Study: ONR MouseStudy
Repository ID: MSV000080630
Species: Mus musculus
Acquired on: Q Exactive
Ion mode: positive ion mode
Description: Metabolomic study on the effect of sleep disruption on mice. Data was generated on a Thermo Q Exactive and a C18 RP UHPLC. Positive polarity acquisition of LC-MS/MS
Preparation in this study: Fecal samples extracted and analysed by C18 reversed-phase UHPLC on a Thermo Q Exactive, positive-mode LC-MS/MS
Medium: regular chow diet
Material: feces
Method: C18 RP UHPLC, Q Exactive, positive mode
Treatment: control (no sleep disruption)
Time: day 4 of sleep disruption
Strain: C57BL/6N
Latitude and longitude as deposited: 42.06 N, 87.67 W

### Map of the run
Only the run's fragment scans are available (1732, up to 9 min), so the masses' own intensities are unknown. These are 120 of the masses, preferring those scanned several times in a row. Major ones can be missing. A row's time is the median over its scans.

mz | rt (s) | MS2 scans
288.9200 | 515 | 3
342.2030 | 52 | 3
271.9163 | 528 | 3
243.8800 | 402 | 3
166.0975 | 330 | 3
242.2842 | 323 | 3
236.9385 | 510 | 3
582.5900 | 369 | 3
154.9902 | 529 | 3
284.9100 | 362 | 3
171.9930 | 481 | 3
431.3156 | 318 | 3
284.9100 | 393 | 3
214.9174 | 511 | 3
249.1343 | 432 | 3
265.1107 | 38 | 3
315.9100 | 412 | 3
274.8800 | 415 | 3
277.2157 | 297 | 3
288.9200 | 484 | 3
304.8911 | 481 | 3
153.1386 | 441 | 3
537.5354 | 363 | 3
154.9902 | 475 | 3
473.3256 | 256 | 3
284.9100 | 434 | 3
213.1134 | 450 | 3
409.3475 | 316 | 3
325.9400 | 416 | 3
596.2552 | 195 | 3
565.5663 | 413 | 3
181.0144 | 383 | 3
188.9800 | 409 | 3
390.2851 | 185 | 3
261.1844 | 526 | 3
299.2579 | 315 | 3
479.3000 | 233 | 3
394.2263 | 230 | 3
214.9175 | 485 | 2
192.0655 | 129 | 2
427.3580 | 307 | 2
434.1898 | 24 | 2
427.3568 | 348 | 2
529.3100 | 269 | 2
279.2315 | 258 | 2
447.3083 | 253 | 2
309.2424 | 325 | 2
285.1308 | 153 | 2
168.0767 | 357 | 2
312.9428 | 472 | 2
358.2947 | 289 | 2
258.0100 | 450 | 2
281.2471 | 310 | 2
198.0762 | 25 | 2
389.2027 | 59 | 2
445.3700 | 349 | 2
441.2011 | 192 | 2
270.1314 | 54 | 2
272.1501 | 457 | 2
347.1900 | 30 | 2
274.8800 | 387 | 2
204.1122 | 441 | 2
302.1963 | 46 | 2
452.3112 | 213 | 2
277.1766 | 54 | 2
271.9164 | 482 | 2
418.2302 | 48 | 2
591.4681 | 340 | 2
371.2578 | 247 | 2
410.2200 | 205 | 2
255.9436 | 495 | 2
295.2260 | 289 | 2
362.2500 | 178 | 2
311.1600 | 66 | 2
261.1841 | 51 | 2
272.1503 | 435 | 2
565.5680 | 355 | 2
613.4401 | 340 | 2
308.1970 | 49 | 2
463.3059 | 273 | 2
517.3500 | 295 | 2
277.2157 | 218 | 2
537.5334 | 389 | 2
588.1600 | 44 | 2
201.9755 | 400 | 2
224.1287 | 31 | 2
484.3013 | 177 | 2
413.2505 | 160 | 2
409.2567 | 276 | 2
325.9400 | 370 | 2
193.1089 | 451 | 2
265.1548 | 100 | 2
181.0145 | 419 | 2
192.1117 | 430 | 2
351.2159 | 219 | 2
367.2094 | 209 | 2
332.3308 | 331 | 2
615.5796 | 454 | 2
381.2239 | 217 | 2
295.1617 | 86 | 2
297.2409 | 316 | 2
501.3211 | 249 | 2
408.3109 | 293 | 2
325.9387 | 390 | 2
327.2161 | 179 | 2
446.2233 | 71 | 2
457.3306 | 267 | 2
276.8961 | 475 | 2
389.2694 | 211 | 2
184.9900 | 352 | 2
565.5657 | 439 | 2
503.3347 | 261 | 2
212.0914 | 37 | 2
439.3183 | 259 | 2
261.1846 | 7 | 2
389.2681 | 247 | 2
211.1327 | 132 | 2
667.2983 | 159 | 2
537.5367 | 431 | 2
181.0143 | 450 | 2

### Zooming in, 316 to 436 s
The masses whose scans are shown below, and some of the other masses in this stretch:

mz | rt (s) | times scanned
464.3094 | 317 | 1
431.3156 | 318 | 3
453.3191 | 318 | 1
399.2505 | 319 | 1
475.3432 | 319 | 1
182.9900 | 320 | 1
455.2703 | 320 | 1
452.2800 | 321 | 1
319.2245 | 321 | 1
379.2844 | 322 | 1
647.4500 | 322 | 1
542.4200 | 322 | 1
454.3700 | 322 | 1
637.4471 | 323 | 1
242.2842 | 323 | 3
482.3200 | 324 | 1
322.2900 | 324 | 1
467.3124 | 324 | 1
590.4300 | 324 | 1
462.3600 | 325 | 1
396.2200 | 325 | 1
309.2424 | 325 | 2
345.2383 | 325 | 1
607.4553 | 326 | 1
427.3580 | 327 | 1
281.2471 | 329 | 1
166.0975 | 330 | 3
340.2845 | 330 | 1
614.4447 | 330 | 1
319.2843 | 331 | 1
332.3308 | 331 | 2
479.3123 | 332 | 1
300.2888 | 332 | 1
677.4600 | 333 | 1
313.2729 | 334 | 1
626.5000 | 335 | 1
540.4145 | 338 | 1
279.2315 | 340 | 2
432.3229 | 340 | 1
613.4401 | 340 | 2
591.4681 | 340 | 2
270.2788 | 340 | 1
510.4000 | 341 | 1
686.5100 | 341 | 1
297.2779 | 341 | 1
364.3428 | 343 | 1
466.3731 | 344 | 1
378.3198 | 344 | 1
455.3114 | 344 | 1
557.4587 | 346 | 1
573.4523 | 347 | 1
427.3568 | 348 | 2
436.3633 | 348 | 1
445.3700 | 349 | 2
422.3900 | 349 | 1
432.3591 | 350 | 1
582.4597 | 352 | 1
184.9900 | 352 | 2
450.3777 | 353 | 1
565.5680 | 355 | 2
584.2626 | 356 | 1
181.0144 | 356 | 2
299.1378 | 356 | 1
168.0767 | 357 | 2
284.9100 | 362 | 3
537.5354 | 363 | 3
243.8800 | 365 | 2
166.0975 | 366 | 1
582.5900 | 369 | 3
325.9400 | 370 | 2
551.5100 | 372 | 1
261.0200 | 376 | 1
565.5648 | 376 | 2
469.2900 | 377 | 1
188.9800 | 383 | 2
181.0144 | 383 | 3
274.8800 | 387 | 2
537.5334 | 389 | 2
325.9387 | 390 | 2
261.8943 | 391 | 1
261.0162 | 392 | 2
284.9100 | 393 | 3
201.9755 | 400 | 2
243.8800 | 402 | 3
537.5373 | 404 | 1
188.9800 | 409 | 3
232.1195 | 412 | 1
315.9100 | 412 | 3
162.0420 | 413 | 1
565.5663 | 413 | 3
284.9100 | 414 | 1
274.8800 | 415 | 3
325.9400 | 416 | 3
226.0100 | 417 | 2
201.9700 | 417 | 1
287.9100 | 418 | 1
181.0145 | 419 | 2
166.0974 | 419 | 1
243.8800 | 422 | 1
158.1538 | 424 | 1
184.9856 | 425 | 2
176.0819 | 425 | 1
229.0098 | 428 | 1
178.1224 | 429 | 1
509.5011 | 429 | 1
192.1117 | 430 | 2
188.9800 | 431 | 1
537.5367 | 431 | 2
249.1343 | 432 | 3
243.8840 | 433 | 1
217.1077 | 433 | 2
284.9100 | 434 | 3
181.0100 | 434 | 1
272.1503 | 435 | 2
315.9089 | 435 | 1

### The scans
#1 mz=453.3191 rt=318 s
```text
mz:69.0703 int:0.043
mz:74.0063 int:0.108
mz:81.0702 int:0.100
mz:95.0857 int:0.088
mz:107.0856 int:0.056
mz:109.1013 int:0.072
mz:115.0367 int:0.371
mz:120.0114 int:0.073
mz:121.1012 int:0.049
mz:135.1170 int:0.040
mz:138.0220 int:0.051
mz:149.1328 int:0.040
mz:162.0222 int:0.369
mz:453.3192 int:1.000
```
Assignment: Best ion formula, uncertain: C24H46NaO6+. (p = 0.54).
Peak formulas, by exact mass: 453.3192: C24H46NaO6+ precursor; 149.1328: C11H17+; 135.1170: C10H15+; 121.1012: C9H13+; 115.0367: C3H8NaO3+; 109.1013: C8H13+; 107.0856: C8H11+; 95.0857: C7H11+; 81.0702: C6H9+; 69.0703: C5H9+

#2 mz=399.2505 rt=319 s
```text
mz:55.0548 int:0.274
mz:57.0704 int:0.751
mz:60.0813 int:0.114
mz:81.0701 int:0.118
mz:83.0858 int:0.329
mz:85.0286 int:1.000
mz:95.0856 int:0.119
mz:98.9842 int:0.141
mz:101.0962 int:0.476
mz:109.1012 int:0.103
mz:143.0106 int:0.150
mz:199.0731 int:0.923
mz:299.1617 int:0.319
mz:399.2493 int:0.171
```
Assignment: [M+H]+ of C18H39O7P, probably Tri(butoxyethyl)phosphate, CCCCOCCOP(=O)(OCCOCCCC)OCCOCCCC. (p = 0.84).
Peak formulas, by exact mass: 399.2493: C18H40O7P+ precursor; 299.1617: C12H28O6P+ (piece *OP(=O)(OCCOCCCC)OCCOCCCC); 199.0731: C6H16O5P+; 143.0106: C2H8O5P+; 109.1012: C8H13+; 101.0962: C6H13O+ (piece *CCOCCCC); 98.9842: H4O4P+; 95.0856: C7H11+; 85.0286: C4H5O2+; 83.0858: C6H11+; 81.0701: C6H9+; 57.0704: C4H9+ (piece *CCCC); 55.0548: C4H7+
Structure candidates for C18H39O7P [M+H]+, most likely first: Tri(butoxyethyl)phosphate, CCCCOCCOP(=O)(OCCOCCCC)OCCOCCCC, p=0.84; something else, p=0.16

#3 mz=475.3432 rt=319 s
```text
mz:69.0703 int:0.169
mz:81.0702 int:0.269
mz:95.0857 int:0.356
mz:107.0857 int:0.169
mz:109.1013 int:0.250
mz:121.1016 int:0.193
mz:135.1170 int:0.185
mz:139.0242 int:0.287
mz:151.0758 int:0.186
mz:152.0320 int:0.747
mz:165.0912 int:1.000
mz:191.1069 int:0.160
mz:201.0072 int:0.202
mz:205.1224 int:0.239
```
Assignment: Best ion formula, uncertain: C29H47O5+. (p = 0.54).
Peak formulas, by exact mass: 205.1224: C13H17O2+; 191.1069: C12H15O2+; 165.0912: C10H13O2+; 151.0758: C9H11O2+; 135.1170: C10H15+; 121.1016: C9H13+; 109.1013: C8H13+; 107.0857: C8H11+; 95.0857: C7H11+; 81.0702: C6H9+; 69.0703: C5H9+

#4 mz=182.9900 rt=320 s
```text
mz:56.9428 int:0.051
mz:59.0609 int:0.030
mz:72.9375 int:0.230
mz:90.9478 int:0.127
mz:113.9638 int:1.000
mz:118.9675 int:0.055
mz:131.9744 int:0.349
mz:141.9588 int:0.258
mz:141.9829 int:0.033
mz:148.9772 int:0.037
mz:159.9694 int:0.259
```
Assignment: Reads as inorganic or metal-containing ion. (p = 0.80)

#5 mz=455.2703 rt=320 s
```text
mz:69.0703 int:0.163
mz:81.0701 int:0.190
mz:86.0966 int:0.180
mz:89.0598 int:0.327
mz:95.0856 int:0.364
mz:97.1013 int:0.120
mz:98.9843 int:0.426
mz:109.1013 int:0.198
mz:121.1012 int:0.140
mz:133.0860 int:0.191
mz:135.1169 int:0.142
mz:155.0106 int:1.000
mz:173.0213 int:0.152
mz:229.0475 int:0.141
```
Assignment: Fragments with one fitting formula: 135.1169 C10H15+, 121.1012 C9H13+, 109.1013 C8H13+, 97.1013 C7H13+, 95.0856 C7H11+, 89.0598 C4H9O2+, 86.0966 C5H12N+, 81.0701 C6H9+, 69.0703 C5H9+. Commonly read as 89.0598 (polyethylene glycol unit), 86.0966 (leucine or isoleucine immonium), though other structures fit. Formula: undetermined. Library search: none.

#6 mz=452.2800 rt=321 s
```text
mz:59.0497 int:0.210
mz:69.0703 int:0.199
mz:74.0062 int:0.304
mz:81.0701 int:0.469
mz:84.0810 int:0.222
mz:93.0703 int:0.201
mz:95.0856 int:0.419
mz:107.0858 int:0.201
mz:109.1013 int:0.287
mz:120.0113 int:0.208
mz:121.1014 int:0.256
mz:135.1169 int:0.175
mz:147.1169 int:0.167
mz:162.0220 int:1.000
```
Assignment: Likely formula C25H41NO4S ([M+H]+, ion C25H42NO4S+). (p = 0.70).
Peak formulas, by exact mass: 162.0220: C5H8NO3S+; 147.1169: C11H15+; 135.1169: C10H15+; 121.1014: C9H13+; 120.0113: C3H6NO2S+; 109.1013: C8H13+; 107.0858: C8H11+; 95.0856: C7H11+; 93.0703: C7H9+; 84.0810: C5H10N+; 81.0701: C6H9+; 74.0062: C2H4NS+; 69.0703: C5H9+; 59.0497: C3H7O+
Structure candidates for C25H41NO4S [M+H]+, most likely first: CC(=O)NC(CS(=O)CC=C(C)CCC=C(C)CCC=C(C)CCC=C(C)C)C(=O)O, p=0.52; something else, p=0.48

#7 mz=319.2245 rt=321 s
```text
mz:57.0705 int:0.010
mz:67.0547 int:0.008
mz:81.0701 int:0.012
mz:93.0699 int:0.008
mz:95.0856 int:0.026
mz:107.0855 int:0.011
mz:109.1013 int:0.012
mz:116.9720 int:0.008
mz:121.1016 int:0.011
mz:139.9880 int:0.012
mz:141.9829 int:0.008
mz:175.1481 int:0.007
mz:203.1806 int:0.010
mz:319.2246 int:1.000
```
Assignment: Best ion formula, uncertain: C18H32NaO3+. (p = 0.66).
Peak formulas, by exact mass: 319.2246: C18H32NaO3+ precursor; 203.1806: C15H23+; 175.1481: C13H19+; 121.1016: C9H13+; 109.1013: C8H13+; 107.0855: C8H11+; 95.0856: C7H11+; 93.0699: C7H9+; 81.0701: C6H9+; 67.0547: C5H7+; 57.0705: C4H9+

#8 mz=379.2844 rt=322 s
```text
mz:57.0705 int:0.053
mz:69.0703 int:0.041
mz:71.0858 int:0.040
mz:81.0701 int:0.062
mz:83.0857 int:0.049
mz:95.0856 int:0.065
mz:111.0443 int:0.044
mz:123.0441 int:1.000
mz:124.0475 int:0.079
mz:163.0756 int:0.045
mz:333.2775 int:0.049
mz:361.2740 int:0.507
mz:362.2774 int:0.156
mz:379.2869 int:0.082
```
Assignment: Ion formula C23H39O4+; adduct and structure open. This scan alone may not settle the call. (p = 0.97).
Peak formulas, by exact mass: 379.2869: C23H39O4+ precursor; 361.2740: C23H37O3+ (loss of H2O); 333.2775: C22H37O2+ (loss of CH2O2); 163.0756: C10H11O2+; 123.0441: C7H7O2+; 111.0443: C6H7O2+; 95.0856: C7H11+; 83.0857: C6H11+; 81.0701: C6H9+; 71.0858: C5H11+; 69.0703: C5H9+; 57.0705: C4H9+

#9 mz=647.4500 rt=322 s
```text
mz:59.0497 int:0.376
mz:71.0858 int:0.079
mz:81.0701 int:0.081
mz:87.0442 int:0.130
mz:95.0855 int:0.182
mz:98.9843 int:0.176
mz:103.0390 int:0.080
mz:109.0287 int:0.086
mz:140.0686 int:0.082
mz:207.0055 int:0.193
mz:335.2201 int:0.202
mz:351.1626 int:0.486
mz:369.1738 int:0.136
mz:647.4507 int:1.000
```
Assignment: Best ion formula, uncertain: C36H64NaO8+. This scan alone may not settle the call. (p = 0.77).
Peak formulas, by exact mass: 647.4507: C36H64NaO8+ precursor; 109.0287: C6H5O2+; 103.0390: C4H7O3+; 95.0855: C7H11+; 87.0442: C4H7O2+; 81.0701: C6H9+; 71.0858: C5H11+; 59.0497: C3H7O+

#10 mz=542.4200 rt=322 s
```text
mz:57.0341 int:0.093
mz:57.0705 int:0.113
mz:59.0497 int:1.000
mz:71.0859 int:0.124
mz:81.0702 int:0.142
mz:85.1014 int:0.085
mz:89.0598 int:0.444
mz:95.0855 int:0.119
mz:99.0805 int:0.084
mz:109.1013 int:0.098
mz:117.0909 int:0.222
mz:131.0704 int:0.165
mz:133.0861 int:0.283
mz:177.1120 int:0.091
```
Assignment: Best ion formula, uncertain: C34H56NO4+. (p = 0.69).
Peak formulas, by exact mass: 131.0704: C6H11O3+; 117.0909: C6H13O2+; 109.1013: C8H13+; 99.0805: C6H11O+; 95.0855: C7H11+; 85.1014: C6H13+; 81.0702: C6H9+; 71.0859: C5H11+; 59.0497: C3H7O+; 57.0705: C4H9+; 57.0341: C3H5O+

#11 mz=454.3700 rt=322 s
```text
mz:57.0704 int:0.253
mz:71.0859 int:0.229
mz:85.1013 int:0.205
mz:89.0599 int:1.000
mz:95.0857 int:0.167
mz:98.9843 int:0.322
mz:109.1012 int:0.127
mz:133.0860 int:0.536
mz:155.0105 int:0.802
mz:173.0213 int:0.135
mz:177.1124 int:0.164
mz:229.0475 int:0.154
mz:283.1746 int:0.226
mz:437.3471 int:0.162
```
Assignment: Fragments with one fitting formula: 109.1012 C8H13+, 95.0857 C7H11+, 89.0599 C4H9O2+, 85.1013 C6H13+, 71.0859 C5H11+, 57.0704 C4H9+. Commonly read as 89.0599 (polyethylene glycol unit), though other structures fit. Formula: undetermined. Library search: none.

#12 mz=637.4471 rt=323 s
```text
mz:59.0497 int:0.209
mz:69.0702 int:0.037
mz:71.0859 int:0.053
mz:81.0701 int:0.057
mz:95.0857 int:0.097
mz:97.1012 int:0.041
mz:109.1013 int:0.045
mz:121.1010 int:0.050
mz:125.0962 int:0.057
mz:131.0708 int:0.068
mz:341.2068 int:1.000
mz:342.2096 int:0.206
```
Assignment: Fragments with one fitting formula: 131.0708 C6H11O3+, 95.0857 C7H11+, 81.0701 C6H9+, 71.0859 C5H11+, 59.0497 C3H7O+. Formula: undetermined. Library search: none.

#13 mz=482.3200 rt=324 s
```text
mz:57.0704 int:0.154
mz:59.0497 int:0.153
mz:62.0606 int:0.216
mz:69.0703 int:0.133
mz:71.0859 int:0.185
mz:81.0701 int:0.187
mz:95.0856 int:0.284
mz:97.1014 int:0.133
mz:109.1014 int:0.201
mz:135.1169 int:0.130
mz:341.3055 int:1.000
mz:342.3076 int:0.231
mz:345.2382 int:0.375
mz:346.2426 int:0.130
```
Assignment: Fragments with one fitting formula: 135.1169 C10H15+, 109.1014 C8H13+, 97.1014 C7H13+, 95.0856 C7H11+, 81.0701 C6H9+, 71.0859 C5H11+, 69.0703 C5H9+, 62.0606 C2H8NO+, 59.0497 C3H7O+, 57.0704 C4H9+. Formula: undetermined. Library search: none.

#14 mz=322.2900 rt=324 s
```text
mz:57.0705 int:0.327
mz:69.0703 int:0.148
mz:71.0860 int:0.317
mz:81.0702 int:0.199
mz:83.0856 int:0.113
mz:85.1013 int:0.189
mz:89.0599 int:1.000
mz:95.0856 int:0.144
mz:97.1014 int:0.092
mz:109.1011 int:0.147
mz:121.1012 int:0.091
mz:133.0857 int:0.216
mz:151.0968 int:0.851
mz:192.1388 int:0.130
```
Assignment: Fragments with one fitting formula: 121.1012 C9H13+, 109.1011 C8H13+, 97.1014 C7H13+, 95.0856 C7H11+, 89.0599 C4H9O2+, 85.1013 C6H13+, 83.0856 C6H11+, 81.0702 C6H9+, 71.0860 C5H11+, 69.0703 C5H9+, 57.0705 C4H9+. Commonly read as 89.0599 (polyethylene glycol unit), though other structures fit. Formula: undetermined. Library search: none.

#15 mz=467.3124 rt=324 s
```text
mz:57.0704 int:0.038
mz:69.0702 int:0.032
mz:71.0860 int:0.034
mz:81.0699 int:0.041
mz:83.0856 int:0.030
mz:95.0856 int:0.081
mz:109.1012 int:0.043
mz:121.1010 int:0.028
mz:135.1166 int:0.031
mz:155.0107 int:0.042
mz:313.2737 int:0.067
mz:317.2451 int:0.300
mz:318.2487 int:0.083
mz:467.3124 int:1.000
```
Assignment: Fragments with one fitting formula: 135.1166 C10H15+, 121.1010 C9H13+, 109.1012 C8H13+, 95.0856 C7H11+, 83.0856 C6H11+, 81.0699 C6H9+, 71.0860 C5H11+, 69.0702 C5H9+, 57.0704 C4H9+. Formula: undetermined. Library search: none.

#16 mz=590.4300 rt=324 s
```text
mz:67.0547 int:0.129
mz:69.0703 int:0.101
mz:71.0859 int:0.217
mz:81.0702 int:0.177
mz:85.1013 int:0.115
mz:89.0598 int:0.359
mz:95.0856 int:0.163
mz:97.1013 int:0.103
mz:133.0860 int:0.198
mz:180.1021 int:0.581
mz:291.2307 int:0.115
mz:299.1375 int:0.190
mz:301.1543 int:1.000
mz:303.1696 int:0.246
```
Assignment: Ion formula C31H60NO9+; adduct and structure open. (p = 0.93). Class: Phenol ethers.
Peak formulas, by exact mass: 299.1375: C14H21NO6+•; 291.2307: C19H31O2+; 180.1021: C10H14NO2+; 97.1013: C7H13+; 95.0856: C7H11+; 85.1013: C6H13+; 81.0702: C6H9+; 71.0859: C5H11+; 69.0703: C5H9+; 67.0547: C5H7+

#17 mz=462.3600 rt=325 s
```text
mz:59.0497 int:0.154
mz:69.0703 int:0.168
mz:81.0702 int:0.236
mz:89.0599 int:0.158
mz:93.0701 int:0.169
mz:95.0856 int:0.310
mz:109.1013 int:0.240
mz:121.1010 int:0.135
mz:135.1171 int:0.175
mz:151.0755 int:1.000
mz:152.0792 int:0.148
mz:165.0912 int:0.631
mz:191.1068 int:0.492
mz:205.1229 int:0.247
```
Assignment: Likely formula C28H44O4 ([M+NH4]+, ion C28H48NO4+). (p = 0.93). Class: Prenol lipids.
Peak formulas, by exact mass: 205.1229: C13H17O2+; 191.1068: C12H15O2+; 165.0912: C10H13O2+; 151.0755: C9H11O2+; 135.1171: C10H15+; 121.1010: C9H13+; 109.1013: C8H13+; 95.0856: C7H11+; 93.0701: C7H9+; 81.0702: C6H9+; 69.0703: C5H9+; 59.0497: C3H7O+

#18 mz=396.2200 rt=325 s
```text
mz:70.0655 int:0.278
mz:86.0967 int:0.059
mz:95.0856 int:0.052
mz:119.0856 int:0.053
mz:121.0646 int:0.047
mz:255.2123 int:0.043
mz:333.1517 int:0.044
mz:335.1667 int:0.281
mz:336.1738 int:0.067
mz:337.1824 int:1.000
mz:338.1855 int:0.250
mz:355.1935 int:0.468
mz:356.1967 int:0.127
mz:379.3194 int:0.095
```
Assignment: Ranked ion formulas (unconfirmed): C21H34NO4S+, score 0.76. The first would be C21H33NO4S as [M+H]+. Under C21H34NO4S+: assigned product ions: 355.1935 C19H31O4S+, 337.1824 C19H29O3S+, 335.1667 C19H27O3S+, 333.1517 C19H25O3S+, 255.2123 C19H27+, 121.0646 C8H9O+, 119.0856 C9H11+, 95.0856 C7H11+, 86.0967 C5H12N+, 70.0655 C4H8N+. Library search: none.

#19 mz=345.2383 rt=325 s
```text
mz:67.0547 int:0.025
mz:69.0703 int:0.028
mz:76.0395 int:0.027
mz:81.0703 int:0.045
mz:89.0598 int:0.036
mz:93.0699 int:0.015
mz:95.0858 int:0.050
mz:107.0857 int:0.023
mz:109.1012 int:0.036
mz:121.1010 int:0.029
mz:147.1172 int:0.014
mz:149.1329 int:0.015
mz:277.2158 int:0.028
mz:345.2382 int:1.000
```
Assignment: Best ion formula, uncertain: C20H34NaO3+. This scan alone may not settle the call. (p = 0.78).
Peak formulas, by exact mass: 345.2382: C20H34NaO3+ precursor; 149.1329: C11H17+; 147.1172: C11H15+; 121.1010: C9H13+; 109.1012: C8H13+; 107.0857: C8H11+; 95.0858: C7H11+; 93.0699: C7H9+; 81.0703: C6H9+; 69.0703: C5H9+; 67.0547: C5H7+

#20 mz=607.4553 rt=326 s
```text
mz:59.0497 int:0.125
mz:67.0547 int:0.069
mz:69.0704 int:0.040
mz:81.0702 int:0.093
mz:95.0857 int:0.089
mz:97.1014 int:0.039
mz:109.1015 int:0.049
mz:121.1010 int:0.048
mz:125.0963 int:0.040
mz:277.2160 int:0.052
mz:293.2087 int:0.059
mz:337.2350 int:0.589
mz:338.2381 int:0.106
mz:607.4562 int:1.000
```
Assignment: Best ion formula, uncertain: C34H64NaO7+.
Peak formulas, by exact mass: 607.4562: C34H64NaO7+ precursor; 337.2350: C18H34NaO4+; 293.2087: C16H30NaO3+; 277.2160: C18H29O2+; 125.0963: C8H13O+; 121.1010: C9H13+; 109.1015: C8H13+; 97.1014: C7H13+; 95.0857: C7H11+; 81.0702: C6H9+; 69.0704: C5H9+; 67.0547: C5H7+; 59.0497: C3H7O+

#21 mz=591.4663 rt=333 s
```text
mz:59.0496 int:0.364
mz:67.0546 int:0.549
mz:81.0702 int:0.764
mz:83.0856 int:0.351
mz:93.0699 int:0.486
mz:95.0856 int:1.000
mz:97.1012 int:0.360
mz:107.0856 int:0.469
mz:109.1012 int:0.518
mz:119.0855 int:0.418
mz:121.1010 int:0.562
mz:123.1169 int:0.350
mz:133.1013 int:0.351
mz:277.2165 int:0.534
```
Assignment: Ion formula C36H63O6+; adduct and structure open. (p = 0.99).
Peak formulas, by exact mass: 277.2165: C18H29O2+; 133.1013: C10H13+; 123.1169: C9H15+; 121.1010: C9H13+; 119.0855: C9H11+; 109.1012: C8H13+; 107.0856: C8H11+; 97.1012: C7H13+; 95.0856: C7H11+; 93.0699: C7H9+; 83.0856: C6H11+; 81.0702: C6H9+; 67.0546: C5H7+; 59.0496: C3H7O+

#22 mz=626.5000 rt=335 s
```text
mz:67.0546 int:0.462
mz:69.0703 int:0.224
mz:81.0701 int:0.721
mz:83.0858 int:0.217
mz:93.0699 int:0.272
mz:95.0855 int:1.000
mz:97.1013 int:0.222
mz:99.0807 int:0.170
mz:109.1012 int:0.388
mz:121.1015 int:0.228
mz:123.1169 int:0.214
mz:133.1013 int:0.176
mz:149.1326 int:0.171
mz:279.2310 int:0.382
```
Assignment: Likely formula C36H64O7 ([M+NH4]+, ion C36H68NO7+). (p = 0.92). Class: Fatty Acyls.
Peak formulas, by exact mass: 279.2310: C18H31O2+; 149.1326: C11H17+; 133.1013: C10H13+; 123.1169: C9H15+; 121.1015: C9H13+; 109.1012: C8H13+; 99.0807: C6H11O+; 97.1013: C7H13+; 95.0855: C7H11+; 93.0699: C7H9+; 83.0858: C6H11+; 81.0701: C6H9+; 69.0703: C5H9+; 67.0546: C5H7+

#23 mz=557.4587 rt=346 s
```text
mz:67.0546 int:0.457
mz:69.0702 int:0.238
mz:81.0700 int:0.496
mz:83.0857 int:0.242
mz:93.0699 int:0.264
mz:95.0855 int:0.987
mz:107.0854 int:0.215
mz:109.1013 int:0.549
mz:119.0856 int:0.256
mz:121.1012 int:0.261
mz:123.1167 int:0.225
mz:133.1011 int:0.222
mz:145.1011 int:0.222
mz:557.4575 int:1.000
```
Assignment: Ion formula C36H61O4+; adduct and structure open. (p = 1.00). Class: Fatty Acyls.
Peak formulas, by exact mass: 557.4575: C36H61O4+ precursor; 145.1011: C11H13+; 133.1011: C10H13+; 123.1167: C9H15+; 121.1012: C9H13+; 119.0856: C9H11+; 109.1013: C8H13+; 107.0854: C8H11+; 95.0855: C7H11+; 93.0699: C7H9+; 83.0857: C6H11+; 81.0700: C6H9+; 69.0702: C5H9+; 67.0546: C5H7+

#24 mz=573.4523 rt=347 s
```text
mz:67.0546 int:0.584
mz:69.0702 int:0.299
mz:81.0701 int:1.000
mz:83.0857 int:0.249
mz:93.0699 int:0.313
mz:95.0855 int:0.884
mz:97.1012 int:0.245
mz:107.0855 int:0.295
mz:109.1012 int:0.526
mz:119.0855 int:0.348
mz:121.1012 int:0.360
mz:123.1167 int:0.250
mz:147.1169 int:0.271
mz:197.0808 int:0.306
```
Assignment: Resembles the [M+H]+ spectrum of 4,5,9,9,13,20,20-heptamethyl-24-oxahexacyclo[17.3.2.0<1,18>.0<4,17>.0<5,14>.0< 8,13>]tetracos-10-yl acetate (CC(=O)OC1CCC2(C)C(CCC3(C)C2CCC2C4C5OCC4(CCC5(C)C)CCC23C)C1(C)C, m/z 485.3989); the precursor differs by +C4H8O2. Likely C36H60O5, observed as [M+H]+. The scaffold is a hypothesis.
Peak formulas, by exact mass: 147.1169: C11H15+; 123.1167: C9H15+; 121.1012: C9H13+; 119.0855: C9H11+; 109.1012: C8H13+; 107.0855: C8H11+; 97.1012: C7H13+; 95.0855: C7H11+; 93.0699: C7H9+; 83.0857: C6H11+; 81.0701: C6H9+; 69.0702: C5H9+; 67.0546: C5H7+

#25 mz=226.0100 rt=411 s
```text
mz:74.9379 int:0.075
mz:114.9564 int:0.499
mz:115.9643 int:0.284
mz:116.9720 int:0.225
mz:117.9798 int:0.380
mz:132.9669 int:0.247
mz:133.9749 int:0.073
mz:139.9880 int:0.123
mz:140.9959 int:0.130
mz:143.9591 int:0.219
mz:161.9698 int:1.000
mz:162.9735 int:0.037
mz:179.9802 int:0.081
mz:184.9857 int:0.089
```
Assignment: Reads as inorganic or metal-containing ion. (p = 0.80)

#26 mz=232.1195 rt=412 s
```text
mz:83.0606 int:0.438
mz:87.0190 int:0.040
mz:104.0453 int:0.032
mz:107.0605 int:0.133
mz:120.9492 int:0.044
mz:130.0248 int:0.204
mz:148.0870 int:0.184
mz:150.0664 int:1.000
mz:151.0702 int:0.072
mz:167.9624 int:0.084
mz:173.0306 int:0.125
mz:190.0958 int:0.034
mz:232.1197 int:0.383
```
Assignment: Likely formula C11H13N5O ([M+H]+, ion C11H14N5O+). (p = 0.84).
Peak formulas, by exact mass: 232.1197: C11H14N5O+ precursor; 150.0664: C7H8N3O+ (loss of C4H6N2); 148.0870: C8H10N3+ (loss of C3H4N2O); 107.0605: C6H7N2+; 83.0606: C4H7N2+

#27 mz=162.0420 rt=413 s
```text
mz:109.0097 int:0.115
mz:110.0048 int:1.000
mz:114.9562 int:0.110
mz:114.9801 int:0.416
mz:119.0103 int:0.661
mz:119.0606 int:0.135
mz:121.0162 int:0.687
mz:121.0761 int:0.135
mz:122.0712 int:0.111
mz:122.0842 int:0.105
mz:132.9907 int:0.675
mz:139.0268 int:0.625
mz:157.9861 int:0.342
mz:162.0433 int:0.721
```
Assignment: Formula: undetermined. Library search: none.

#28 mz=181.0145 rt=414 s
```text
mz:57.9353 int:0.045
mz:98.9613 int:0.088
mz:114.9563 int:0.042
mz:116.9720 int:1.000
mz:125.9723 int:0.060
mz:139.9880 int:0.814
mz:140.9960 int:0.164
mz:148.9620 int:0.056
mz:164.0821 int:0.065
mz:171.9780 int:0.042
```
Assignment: Reads as inorganic or metal-containing ion. (p = 0.80)

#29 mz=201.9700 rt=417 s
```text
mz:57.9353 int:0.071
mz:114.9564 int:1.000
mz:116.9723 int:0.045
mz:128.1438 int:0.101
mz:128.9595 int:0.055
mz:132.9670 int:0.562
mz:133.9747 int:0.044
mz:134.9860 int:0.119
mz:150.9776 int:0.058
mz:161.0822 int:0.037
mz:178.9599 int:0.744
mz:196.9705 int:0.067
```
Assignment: Reads as inorganic or metal-containing ion. (p = 0.80)

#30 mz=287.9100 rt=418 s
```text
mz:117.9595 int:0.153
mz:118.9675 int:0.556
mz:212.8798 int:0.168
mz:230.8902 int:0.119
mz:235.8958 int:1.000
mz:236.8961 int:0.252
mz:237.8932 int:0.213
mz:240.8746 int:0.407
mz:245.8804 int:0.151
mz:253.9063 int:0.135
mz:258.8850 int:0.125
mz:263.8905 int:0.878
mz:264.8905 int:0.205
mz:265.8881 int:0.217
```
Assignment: Reads as inorganic or metal-containing ion. (p = 0.80)

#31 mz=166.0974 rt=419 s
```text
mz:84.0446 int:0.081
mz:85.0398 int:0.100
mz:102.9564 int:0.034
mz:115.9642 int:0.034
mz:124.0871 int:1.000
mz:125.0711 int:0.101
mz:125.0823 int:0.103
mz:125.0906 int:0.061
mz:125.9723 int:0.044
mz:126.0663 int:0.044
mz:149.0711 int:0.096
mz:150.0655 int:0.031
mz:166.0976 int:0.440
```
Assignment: Likely formula C8H11N3O ([M+H]+, ion C8H12N3O+). (p = 0.86).
Peak formulas, by exact mass: 166.0976: C8H12N3O+ precursor; 149.0711: C8H9N2O+ (loss of NH3); 126.0663: C5H8N3O+ (loss of C3H4); 125.0711: C6H9N2O+ (loss of C2H3N); 124.0871: C6H10N3+ (loss of C2H2O); 85.0398: C3H5N2O+ (loss of C5H7N); 84.0446: C4H6NO+ (loss of C4H6N2)
Structure candidates for C8H11N3O [M+H]+, most likely first: N-(2,5-dimethylpyrimidin-4-yl)acetamide, CC(=O)Nc1nc(C)ncc1C (in silico), p=0.09; CC(=O)Nc1cnc(C)nc1C (in silico), p=0.04; CC(=O)Nc1nc(C)cnc1C (in silico), p=0.04; something else, p=0.83

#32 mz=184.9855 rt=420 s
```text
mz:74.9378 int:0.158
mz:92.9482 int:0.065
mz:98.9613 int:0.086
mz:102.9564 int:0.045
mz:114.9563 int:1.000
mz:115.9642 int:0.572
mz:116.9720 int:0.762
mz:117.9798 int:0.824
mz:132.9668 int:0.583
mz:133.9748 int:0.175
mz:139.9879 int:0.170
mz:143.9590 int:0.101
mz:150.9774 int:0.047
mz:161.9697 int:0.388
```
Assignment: Reads as inorganic or metal-containing ion. (p = 0.80)

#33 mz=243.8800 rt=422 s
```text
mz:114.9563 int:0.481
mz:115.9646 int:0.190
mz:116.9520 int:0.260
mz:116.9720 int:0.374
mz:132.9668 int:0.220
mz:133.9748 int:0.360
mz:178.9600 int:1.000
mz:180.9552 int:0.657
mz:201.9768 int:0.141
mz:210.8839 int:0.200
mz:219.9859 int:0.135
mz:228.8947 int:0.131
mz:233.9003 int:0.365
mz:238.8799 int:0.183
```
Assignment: Reads as inorganic or metal-containing ion. (p = 0.80)

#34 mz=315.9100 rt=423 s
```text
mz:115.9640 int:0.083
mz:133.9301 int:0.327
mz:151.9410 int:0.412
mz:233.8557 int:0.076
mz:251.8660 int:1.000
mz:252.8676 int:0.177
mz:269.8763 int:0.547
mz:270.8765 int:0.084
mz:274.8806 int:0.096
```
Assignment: Reads as inorganic or metal-containing ion. (p = 0.80)

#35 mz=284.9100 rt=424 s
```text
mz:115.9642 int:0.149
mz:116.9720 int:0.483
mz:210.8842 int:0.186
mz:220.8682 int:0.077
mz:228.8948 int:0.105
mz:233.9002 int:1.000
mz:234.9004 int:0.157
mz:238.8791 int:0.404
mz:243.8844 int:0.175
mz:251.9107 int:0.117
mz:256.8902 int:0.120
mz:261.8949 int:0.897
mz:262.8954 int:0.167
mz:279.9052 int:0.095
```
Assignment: Reads as inorganic or metal-containing ion. (p = 0.80)

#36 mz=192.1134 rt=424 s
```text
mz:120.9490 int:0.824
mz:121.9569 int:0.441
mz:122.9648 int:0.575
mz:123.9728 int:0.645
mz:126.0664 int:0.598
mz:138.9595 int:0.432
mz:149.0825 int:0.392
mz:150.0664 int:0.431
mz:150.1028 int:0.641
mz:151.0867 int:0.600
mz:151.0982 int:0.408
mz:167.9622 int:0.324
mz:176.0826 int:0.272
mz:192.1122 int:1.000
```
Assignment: Best ion formula, uncertain: C10H14N3O+. This spectrum alone may not be enough to confirm it.

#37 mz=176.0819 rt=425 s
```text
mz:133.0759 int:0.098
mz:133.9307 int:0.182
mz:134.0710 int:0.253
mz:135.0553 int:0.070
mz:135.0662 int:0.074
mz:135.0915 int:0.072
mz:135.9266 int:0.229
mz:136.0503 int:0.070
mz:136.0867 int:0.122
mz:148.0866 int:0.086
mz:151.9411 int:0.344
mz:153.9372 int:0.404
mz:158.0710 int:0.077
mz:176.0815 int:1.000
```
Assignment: Best ion formula, uncertain: C9H10N3O+.

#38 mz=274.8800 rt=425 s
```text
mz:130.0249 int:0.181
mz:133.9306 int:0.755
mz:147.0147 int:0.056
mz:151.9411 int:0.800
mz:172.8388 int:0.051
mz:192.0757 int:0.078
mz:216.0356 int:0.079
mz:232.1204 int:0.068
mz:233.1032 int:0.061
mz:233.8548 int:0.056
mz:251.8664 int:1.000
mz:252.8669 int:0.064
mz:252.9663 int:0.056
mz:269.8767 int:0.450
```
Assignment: Reads as inorganic or metal-containing ion. (p = 0.80)

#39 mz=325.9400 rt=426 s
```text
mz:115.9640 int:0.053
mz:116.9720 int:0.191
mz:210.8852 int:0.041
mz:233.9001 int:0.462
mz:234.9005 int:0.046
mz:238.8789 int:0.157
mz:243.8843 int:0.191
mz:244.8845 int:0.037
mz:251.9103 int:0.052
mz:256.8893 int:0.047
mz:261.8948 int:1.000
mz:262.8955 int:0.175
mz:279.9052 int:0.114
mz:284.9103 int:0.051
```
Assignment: Reads as inorganic or metal-containing ion. (p = 0.80)

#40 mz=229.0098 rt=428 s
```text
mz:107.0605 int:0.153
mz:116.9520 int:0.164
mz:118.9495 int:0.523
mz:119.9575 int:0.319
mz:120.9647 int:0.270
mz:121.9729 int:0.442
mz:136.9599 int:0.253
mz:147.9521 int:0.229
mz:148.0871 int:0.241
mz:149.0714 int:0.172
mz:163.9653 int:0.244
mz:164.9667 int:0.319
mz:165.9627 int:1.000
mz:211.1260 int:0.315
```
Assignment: Reads as inorganic or metal-containing ion. (p = 0.80)

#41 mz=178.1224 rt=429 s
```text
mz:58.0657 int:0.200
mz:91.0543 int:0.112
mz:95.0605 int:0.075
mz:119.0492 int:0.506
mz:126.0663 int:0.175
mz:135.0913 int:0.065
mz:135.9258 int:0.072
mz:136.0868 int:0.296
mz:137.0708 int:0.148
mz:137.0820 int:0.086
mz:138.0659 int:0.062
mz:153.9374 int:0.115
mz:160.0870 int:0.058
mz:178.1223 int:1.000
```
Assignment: Best ion formula, uncertain: C11H16NO+.

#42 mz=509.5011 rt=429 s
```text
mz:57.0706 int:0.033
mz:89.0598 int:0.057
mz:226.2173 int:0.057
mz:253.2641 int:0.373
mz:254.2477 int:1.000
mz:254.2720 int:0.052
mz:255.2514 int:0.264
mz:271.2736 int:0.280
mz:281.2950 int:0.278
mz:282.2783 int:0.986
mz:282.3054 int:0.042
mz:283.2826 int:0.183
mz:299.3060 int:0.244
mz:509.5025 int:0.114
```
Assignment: [M+H]+ of C32H64N2O2; probably N-[2-(tetradecanoylamino)ethyl]hexadecanamide, CCCCCCCCCCCCCCCC(=O)NCCNC(=O)CCCCCCCCCCCCC or a near isomer. (p = 0.78).
Peak formulas, by exact mass: 509.5025: C32H65N2O2+ precursor; 299.3060: C18H39N2O+; 282.2783: C18H36NO+; 281.2950: C18H37N2+; 271.2736: C16H35N2O+; 254.2477: C16H32NO+; 253.2641: C16H33N2+; 226.2173: C14H28NO+

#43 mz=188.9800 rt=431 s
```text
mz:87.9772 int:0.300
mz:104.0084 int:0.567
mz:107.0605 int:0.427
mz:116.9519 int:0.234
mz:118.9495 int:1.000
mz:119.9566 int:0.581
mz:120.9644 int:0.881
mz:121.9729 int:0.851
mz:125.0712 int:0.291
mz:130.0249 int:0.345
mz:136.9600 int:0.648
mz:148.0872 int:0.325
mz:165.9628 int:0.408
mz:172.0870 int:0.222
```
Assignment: Reads as inorganic or metal-containing ion. (p = 0.80)

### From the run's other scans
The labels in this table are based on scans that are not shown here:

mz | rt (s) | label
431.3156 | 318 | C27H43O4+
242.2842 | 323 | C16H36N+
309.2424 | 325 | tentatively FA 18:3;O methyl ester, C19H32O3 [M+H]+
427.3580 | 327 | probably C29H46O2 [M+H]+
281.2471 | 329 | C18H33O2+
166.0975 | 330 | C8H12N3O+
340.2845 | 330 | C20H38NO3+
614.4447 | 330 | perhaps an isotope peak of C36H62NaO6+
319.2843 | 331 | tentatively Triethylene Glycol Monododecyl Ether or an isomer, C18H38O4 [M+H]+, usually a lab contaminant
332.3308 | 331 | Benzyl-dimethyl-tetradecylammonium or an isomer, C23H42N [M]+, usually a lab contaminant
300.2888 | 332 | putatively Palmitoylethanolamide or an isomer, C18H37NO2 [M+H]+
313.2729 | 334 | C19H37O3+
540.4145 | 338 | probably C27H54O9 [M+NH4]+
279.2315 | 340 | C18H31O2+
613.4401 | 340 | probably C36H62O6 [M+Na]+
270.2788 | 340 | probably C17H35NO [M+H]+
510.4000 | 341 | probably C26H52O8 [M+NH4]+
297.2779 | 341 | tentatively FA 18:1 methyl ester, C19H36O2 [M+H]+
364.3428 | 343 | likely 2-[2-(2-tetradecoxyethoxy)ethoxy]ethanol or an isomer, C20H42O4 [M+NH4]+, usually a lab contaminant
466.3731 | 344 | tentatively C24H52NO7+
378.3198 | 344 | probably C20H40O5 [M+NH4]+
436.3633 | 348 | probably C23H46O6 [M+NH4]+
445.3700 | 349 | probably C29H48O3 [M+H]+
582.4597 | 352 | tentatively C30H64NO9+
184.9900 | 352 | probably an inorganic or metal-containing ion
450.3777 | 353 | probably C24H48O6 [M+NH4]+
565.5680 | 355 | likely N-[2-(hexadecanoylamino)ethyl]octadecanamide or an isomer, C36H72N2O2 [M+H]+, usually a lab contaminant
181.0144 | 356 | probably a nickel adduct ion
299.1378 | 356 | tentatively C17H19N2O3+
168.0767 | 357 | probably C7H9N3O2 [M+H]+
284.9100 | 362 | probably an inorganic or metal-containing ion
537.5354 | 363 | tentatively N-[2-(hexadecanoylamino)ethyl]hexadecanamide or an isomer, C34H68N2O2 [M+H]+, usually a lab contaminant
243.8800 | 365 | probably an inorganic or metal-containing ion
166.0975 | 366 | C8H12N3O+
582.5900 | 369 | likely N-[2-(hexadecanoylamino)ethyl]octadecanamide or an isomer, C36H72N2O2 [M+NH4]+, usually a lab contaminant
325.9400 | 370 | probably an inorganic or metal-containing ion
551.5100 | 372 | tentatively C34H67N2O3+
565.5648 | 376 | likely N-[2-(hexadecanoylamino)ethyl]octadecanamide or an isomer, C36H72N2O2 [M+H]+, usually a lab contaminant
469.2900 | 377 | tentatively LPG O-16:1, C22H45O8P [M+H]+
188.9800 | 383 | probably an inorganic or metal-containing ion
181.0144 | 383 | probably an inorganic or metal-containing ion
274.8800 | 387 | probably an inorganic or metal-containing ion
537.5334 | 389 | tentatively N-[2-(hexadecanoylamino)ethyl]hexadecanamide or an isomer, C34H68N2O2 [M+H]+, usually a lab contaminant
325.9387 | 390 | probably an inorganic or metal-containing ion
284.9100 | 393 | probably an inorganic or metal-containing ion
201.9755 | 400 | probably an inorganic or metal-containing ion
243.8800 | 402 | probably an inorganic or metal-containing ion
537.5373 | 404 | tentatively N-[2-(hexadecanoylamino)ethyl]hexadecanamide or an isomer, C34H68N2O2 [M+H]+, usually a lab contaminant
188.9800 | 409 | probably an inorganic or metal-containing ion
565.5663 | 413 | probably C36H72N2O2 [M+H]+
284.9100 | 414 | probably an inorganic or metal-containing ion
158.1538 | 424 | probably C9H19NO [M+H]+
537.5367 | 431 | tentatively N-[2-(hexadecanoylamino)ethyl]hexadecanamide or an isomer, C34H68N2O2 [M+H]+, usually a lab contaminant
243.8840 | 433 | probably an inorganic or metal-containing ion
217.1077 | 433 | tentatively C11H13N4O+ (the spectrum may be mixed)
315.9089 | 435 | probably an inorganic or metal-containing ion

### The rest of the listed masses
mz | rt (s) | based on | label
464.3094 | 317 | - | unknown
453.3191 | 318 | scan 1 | tentatively C24H46NaO6+
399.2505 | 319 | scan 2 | likely Tri(butoxyethyl)phosphate, C18H39O7P [M+H]+, usually a lab contaminant
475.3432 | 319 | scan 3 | tentatively C29H47O5+
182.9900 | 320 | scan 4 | probably an inorganic or metal-containing ion
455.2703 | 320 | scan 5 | unknown
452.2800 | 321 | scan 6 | probably C25H41NO4S [M+H]+
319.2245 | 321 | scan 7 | tentatively C18H32NaO3+
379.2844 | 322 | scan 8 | probably C23H39O4+
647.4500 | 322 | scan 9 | tentatively C36H64NaO8+
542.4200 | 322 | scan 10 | tentatively C34H56NO4+
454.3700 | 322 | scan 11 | unknown
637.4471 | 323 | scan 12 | unknown
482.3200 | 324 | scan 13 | unknown
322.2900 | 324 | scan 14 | unknown
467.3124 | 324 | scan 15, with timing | probably [M+Na]+ of the molecule that gives 462.3600 (C28H44O4)
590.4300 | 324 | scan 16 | C31H60NO9+
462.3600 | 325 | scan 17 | probably C28H44O4 [M+NH4]+
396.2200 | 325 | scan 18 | unknown
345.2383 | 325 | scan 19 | tentatively C20H34NaO3+
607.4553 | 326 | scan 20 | tentatively C34H64NaO7+
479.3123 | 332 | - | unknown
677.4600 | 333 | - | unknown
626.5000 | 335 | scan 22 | probably C36H64O7 [M+NH4]+
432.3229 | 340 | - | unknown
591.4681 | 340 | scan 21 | C36H63O6+
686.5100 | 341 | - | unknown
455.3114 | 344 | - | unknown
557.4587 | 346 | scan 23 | C36H61O4+
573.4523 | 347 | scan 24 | probably C36H60O5 [M+H]+
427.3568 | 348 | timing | probably [M+H-H2O]+ of the molecule that gives 445.3700 (C29H48O3)
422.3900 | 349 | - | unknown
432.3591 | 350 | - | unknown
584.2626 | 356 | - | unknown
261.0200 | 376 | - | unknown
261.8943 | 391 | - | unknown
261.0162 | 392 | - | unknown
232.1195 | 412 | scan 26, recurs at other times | probably C11H13N5O [M+H]+ (perhaps background, or a peak's tail)
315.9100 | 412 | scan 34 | probably an inorganic or metal-containing ion
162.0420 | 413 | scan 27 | unknown
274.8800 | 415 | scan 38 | probably an inorganic or metal-containing ion
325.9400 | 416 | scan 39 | probably an inorganic or metal-containing ion
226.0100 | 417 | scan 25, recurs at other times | probably an inorganic or metal-containing ion (perhaps background, or a peak's tail)
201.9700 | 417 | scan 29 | probably an inorganic or metal-containing ion
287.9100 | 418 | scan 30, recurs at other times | probably an inorganic or metal-containing ion (perhaps background, or a peak's tail)
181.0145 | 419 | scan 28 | probably an inorganic or metal-containing ion
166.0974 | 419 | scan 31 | probably C8H11N3O [M+H]+
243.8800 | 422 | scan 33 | probably an inorganic or metal-containing ion
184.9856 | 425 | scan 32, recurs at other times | probably an inorganic or metal-containing ion (perhaps background, or a peak's tail)
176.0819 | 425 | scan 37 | tentatively C9H10N3O+
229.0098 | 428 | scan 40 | probably an inorganic or metal-containing ion
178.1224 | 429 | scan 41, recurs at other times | tentatively C11H16NO+ (perhaps background, or a peak's tail)
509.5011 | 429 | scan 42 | likely N-[2-(tetradecanoylamino)ethyl]hexadecanamide or an isomer, C32H64N2O2 [M+H]+, usually a lab contaminant
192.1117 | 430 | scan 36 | tentatively C10H14N3O+
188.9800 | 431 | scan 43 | probably an inorganic or metal-containing ion
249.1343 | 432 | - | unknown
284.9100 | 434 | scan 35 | probably an inorganic or metal-containing ion
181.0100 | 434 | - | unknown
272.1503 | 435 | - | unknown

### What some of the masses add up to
- At 325 s, 2 masses probably come from one molecule, C28H44O4: 462.3600 [M+NH4]+ and 467.3124 [M+Na]+.
- At 349 s, 2 masses probably come from one molecule, C29H48O3: 445.3700 [M+H]+ and 427.3568 [M+H-H2O]+.